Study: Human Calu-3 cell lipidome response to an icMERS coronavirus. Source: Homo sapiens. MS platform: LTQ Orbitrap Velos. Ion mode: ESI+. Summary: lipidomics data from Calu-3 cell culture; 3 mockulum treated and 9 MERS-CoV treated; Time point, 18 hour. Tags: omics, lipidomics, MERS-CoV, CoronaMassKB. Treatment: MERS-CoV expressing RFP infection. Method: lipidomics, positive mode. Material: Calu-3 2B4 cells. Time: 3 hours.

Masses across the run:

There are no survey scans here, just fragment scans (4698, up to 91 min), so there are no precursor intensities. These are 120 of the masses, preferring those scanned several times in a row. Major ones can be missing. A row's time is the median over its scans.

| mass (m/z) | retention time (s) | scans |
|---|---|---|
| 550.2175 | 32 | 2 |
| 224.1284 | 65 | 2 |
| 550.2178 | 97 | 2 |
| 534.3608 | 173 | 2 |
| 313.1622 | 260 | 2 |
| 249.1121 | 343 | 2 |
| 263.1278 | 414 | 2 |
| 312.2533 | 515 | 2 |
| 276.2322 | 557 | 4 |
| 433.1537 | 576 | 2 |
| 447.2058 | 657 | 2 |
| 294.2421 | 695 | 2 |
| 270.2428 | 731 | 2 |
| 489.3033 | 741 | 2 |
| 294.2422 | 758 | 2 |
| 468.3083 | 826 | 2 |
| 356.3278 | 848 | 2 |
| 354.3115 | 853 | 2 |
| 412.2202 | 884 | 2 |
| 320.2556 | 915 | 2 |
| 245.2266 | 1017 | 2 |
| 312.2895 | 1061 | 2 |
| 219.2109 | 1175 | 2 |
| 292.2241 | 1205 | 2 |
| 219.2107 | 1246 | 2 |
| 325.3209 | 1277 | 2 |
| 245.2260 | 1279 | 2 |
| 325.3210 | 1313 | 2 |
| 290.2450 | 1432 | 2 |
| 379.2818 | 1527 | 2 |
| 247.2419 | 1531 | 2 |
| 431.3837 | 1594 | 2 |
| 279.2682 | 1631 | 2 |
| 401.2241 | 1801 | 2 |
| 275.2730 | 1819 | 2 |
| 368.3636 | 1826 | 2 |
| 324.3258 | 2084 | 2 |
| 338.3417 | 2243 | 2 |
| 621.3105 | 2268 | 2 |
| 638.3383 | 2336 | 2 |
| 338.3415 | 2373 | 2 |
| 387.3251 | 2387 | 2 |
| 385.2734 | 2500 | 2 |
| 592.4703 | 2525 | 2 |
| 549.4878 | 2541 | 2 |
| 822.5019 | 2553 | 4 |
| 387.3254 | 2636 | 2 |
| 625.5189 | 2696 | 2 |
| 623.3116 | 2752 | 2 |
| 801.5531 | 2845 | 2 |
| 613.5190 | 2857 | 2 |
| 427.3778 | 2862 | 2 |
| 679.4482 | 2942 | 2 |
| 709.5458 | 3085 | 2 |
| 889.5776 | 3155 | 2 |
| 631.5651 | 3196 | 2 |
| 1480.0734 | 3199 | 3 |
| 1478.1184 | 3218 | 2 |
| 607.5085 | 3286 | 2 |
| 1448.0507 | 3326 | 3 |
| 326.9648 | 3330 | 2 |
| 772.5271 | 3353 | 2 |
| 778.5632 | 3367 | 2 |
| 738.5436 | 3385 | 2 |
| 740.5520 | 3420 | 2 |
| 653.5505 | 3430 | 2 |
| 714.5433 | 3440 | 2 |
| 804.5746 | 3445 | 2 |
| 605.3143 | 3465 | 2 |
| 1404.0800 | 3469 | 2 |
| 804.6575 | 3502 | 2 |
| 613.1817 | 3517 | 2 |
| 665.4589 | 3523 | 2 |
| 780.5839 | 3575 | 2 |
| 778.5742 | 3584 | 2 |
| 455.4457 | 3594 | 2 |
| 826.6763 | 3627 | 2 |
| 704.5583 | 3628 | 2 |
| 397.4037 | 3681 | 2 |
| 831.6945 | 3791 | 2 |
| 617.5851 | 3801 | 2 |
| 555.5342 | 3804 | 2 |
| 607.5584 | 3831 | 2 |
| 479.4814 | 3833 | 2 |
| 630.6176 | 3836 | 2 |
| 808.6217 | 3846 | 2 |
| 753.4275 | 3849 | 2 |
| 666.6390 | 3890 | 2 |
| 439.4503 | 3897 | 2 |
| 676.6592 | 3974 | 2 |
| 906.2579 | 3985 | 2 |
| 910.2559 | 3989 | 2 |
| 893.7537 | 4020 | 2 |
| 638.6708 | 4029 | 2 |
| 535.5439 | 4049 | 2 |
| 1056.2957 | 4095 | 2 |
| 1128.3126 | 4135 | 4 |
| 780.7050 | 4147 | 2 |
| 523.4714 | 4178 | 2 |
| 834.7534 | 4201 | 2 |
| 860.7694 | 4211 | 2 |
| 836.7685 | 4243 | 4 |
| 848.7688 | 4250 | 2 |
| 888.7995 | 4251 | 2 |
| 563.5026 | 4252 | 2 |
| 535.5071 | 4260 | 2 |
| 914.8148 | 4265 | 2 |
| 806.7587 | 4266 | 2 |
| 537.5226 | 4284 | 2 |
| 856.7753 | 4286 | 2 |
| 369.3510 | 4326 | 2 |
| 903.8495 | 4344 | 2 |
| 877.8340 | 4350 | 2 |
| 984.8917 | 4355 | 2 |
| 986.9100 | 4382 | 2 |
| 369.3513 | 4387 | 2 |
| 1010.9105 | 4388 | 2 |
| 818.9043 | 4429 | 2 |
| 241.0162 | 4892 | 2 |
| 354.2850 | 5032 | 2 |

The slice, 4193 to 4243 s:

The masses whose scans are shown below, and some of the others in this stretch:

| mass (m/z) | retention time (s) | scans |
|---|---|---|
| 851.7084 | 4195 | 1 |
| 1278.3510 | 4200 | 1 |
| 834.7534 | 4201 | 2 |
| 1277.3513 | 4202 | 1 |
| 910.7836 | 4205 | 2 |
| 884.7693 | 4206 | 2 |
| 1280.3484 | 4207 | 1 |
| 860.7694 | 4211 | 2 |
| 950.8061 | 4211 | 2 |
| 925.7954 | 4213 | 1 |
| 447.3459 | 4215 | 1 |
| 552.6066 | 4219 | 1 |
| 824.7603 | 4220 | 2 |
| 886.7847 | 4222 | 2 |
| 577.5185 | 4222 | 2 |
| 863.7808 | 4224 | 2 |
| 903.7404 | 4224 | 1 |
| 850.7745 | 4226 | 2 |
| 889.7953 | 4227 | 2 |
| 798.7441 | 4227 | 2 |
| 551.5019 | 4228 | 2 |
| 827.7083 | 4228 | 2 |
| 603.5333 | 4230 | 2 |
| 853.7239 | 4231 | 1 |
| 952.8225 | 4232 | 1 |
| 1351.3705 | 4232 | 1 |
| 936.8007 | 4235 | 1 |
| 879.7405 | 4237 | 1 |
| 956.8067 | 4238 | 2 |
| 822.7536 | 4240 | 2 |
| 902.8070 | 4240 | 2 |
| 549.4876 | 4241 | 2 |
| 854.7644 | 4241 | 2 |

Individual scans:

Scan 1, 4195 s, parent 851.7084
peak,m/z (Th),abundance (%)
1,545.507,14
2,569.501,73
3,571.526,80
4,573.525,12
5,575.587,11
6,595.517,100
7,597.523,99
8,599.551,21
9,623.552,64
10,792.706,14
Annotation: Tentative composition C53H96NaO6+. A better scan would help confirm this.

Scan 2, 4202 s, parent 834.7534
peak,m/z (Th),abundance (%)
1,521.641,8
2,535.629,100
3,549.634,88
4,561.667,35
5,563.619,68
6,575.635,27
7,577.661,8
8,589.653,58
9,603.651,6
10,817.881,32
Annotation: Ion formula C52H100NO6+; adduct and structure open. A better scan would help confirm this.

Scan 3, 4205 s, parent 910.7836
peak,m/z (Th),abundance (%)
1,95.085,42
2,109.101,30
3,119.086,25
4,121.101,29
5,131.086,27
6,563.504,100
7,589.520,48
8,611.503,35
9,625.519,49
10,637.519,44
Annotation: Level 3: TG 55:6 | C58H100O6 | [M+NH4]+.
Assigned peaks:
  95.085 = C7H11+
  109.101 = C8H13+
  119.086 = C9H11+
  121.101 = C9H13+
  131.086 = C10H11+
  563.504 = C36H67O4+
  589.520 = C38H69O4+
  611.503 = C40H67O4+
  625.519 = C41H69O4+
  637.519 = C42H69O4+

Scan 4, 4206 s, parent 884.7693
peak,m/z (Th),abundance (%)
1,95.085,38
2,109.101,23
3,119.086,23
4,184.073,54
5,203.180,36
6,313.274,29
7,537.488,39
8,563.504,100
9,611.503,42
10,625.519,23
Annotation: triacylglycerol; TG 53:5; C56H98O6; [M+NH4]+.
Assigned peaks:
  95.085 = C7H11+
  109.101 = C8H13+
  119.086 = C9H11+
  203.180 = C15H23+
  313.274 = C19H37O3+
  537.488 = C34H65O4+
  563.504 = C36H67O4+
  611.503 = C40H67O4+
  625.519 = C41H69O4+

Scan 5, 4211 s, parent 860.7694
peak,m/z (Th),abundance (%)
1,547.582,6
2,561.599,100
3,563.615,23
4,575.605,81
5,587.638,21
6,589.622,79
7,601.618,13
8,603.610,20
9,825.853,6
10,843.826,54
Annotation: Tentative composition C54H102NO6+.

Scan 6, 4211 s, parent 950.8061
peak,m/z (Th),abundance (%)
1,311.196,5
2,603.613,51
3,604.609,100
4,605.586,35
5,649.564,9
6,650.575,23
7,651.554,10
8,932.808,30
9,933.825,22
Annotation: Tentative composition C61H106NO6+. The selected precursor is its M+2 isotope peak.

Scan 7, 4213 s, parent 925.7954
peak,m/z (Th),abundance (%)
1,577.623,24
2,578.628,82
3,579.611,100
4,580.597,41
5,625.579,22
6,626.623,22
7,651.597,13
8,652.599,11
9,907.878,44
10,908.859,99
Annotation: Tentative composition C58H105N2O6+. This ion alone may not settle the call.

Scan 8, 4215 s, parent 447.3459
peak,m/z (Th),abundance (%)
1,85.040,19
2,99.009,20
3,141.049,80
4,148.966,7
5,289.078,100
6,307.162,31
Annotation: Tentative composition C28H47O4+. A better scan would help confirm this. Some main peaks are unassigned, so the spectrum may be mixed.

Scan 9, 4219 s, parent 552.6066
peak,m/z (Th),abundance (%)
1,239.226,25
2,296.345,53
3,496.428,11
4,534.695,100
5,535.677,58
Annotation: Reads as inorganic or metal-containing ion.

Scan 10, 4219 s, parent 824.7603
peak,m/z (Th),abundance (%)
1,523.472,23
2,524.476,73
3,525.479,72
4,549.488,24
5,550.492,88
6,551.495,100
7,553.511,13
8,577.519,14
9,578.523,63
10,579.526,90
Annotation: Tentative composition C51H100NO6+. The selected precursor is its M+2 isotope peak.

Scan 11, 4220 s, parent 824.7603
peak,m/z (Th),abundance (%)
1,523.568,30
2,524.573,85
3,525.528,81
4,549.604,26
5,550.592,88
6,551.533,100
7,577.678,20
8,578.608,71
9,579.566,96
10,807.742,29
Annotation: Tentative composition C51H100NO6+. The selected precursor is its M+2 isotope peak.

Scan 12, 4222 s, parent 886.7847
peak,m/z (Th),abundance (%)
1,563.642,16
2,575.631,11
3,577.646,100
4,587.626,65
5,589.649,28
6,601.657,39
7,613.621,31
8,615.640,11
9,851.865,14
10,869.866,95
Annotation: Tentative composition C56H104NO6+.

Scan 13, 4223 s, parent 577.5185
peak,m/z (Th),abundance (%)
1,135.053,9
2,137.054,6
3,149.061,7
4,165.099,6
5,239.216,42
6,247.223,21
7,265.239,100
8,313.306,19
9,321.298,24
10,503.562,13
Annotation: Ion formula C37H69O4+; adduct and structure open. A better scan would help confirm this.

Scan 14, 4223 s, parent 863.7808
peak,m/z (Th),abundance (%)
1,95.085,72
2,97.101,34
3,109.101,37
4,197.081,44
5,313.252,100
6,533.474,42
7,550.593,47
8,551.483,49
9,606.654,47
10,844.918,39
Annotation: Tentative composition C53H103N2O6+. This ion alone may not settle the call.
Assigned peaks:
  95.085 = C7H11+
  97.101 = C7H13+
  109.101 = C8H13+
  197.081 = C10H13O4+
  313.252 = C22H33O+
  550.593 = C37H76NO+
  606.654 = C41H84NO+

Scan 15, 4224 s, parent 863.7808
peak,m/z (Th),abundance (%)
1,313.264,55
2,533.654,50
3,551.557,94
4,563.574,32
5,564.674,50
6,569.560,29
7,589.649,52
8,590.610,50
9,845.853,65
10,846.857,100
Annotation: Tentative composition C53H103N2O6+. This ion alone may not settle the call.

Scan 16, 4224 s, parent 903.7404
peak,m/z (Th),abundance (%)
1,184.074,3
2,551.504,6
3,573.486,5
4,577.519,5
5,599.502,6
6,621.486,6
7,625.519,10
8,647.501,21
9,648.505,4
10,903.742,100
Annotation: C57H100NaO6+; most likely C57H100O6 as [M+Na]+. No structure assigned.
Assigned peaks:
  551.504 = C35H67O4+
  647.501 = C41H68NaO4+
  903.742 = C57H100NaO6+ (precursor)

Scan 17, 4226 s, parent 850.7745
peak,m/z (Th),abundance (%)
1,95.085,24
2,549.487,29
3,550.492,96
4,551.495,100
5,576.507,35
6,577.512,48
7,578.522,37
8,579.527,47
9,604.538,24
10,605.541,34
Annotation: Tentative composition C53H102NO6+. The selected precursor is its M+2 isotope peak.

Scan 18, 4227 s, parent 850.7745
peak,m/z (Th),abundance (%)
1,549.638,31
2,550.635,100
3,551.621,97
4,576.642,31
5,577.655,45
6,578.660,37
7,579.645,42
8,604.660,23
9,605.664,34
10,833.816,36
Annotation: Tentative composition C53H102NO6+. The selected precursor is its M+2 isotope peak.

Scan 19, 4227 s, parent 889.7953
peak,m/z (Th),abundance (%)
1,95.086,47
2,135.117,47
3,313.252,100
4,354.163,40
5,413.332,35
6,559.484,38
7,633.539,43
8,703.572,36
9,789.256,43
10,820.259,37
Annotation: Tentative composition C55H105N2O6+. This ion alone may not settle the call.

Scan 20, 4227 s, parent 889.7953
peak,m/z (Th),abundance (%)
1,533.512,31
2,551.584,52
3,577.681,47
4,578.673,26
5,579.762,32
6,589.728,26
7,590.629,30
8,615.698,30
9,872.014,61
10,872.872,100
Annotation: Tentative composition C55H105N2O6+. This ion alone may not settle the call.

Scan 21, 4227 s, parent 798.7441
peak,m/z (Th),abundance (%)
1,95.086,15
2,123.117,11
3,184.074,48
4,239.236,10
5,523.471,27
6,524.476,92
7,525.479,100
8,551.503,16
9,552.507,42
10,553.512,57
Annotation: Fragments with one fitting formula: 123.117 C9H15+, 95.086 C7H11+.

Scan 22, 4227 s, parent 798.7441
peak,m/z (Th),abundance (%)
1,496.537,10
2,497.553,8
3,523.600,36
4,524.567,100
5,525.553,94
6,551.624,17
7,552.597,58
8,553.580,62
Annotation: Tentative composition C49H98NO6+. The selected precursor is its M+2 isotope peak.

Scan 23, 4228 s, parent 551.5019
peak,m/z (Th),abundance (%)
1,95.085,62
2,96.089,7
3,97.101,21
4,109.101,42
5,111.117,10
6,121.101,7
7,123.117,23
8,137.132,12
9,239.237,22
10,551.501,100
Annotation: Tentative composition C35H67O4+. A better scan would help confirm this.
Assigned peaks:
  95.085 = C7H11+
  97.101 = C7H13+
  109.101 = C8H13+
  111.117 = C8H15+
  121.101 = C9H13+
  123.117 = C9H15+
  137.132 = C10H17+
  239.237 = C16H31O+
  551.501 = C35H67O4+ (precursor)

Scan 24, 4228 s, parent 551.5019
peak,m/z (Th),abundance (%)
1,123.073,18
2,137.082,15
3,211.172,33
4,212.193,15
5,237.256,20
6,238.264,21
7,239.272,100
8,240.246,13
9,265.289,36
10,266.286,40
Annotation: Tentative composition C35H67O4+. A better scan would help confirm this.

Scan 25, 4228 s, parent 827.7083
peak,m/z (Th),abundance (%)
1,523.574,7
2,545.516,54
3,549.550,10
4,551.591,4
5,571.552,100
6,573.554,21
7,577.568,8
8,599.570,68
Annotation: Ion formula C51H96NaO6+; adduct and structure open. A better scan would help confirm this.

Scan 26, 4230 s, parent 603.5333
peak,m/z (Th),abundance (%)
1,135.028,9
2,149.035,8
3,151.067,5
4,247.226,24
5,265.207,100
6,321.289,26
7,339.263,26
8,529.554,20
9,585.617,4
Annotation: Ion formula C39H71O4+; adduct and structure open. A better scan would help confirm this.

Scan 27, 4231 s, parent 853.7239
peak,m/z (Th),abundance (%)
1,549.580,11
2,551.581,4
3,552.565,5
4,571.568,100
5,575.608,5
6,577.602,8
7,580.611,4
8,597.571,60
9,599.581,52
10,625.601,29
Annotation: Ion formula C53H98NaO6+; adduct and structure open. A better scan would help confirm this.

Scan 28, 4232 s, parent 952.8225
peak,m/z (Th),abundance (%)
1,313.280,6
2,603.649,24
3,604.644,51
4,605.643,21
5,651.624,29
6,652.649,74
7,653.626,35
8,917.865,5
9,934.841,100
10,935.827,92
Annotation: Tentative composition C61H108NO6+. The selected precursor is its M+2 isotope peak.

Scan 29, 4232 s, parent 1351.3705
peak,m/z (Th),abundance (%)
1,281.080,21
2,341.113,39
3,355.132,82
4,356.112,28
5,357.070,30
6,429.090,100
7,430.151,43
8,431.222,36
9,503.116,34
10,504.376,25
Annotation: Reads as siloxane background ion. A better scan would help confirm this.

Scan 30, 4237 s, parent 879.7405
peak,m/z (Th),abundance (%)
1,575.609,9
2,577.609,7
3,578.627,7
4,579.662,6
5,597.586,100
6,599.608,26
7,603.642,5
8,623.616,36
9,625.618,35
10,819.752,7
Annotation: Ion formula C55H100NaO6+; adduct and structure open. A better scan would help confirm this.

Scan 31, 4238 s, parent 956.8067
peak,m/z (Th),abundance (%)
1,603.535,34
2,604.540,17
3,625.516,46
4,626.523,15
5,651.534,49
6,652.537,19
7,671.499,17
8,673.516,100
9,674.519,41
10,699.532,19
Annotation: Tentative composition C63H106NO5+. This ion alone may not settle the call.
Assigned peaks:
  603.535 = C39H71O4+
  651.534 = C43H71O4+
  673.516 = C45H69O4+
  699.532 = C47H71O4+

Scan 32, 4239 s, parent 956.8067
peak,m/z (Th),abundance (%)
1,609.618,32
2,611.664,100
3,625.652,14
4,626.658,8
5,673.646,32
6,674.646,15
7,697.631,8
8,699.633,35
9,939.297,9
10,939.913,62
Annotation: Tentative composition C63H106NO5+. This ion alone may not settle the call.

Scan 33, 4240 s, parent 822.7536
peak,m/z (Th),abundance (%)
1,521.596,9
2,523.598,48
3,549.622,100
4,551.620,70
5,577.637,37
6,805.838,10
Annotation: Tentative composition C51H100NO6+. A better scan would help confirm this.

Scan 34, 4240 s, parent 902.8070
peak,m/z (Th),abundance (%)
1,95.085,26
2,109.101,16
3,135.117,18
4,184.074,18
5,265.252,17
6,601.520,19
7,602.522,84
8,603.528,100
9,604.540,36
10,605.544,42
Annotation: Fragments with one fitting formula: 135.117 C10H15+, 109.101 C8H13+, 95.085 C7H11+.

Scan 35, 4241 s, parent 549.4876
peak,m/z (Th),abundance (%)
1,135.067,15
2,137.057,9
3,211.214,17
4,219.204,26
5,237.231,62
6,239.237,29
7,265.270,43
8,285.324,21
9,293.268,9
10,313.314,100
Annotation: Ion formula C35H65O4+; adduct and structure open. A better scan would help confirm this.

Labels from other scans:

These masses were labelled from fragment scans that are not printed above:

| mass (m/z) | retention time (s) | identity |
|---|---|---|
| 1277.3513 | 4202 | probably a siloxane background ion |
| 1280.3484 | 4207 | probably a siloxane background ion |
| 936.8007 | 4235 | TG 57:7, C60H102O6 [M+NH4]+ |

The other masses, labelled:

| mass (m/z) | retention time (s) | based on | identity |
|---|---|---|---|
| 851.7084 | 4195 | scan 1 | tentatively C53H96NaO6+ |
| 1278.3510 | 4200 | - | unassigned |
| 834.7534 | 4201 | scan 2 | probably C52H100NO6+ |
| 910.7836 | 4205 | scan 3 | TG 55:6, C58H100O6 [M+NH4]+ |
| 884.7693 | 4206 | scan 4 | TG 53:5, C56H98O6 [M+NH4]+ |
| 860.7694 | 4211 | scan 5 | tentatively C54H102NO6+ |
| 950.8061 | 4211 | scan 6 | perhaps an isotope peak of C61H106NO6+ |
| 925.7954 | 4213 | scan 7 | tentatively C58H105N2O6+ |
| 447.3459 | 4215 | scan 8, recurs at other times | tentatively C28H47O4+ (the spectrum may be mixed) (perhaps background, or a peak's tail) |
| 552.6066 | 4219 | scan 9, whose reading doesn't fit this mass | unassigned |
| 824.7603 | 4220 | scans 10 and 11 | perhaps an isotope peak of C51H100NO6+ |
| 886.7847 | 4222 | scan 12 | tentatively C56H104NO6+ |
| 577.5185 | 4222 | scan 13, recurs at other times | probably C37H69O4+ (perhaps background, or a peak's tail) |
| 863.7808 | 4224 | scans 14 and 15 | tentatively C53H103N2O6+ |
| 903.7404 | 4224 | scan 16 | probably C57H100O6 [M+Na]+ |
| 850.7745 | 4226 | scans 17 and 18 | perhaps an isotope peak of C53H102NO6+ |
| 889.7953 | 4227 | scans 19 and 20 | tentatively C55H105N2O6+ |
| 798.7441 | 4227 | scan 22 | perhaps an isotope peak of C49H98NO6+ |
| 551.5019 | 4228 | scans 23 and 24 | tentatively C35H67O4+ |
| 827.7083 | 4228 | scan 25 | probably C51H96NaO6+ |
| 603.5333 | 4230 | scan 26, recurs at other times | probably C39H71O4+ (perhaps background, or a peak's tail) |
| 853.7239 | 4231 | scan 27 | probably C53H98NaO6+ |
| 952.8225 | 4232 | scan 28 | perhaps an isotope peak of C61H108NO6+ |
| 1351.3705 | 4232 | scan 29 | probably a siloxane background ion |
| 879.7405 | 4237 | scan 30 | probably C55H100NaO6+ |
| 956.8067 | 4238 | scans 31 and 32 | tentatively C63H106NO5+ |
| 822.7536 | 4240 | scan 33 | tentatively C51H100NO6+ |
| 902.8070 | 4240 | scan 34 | unassigned |
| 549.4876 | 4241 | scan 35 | probably C35H65O4+ |
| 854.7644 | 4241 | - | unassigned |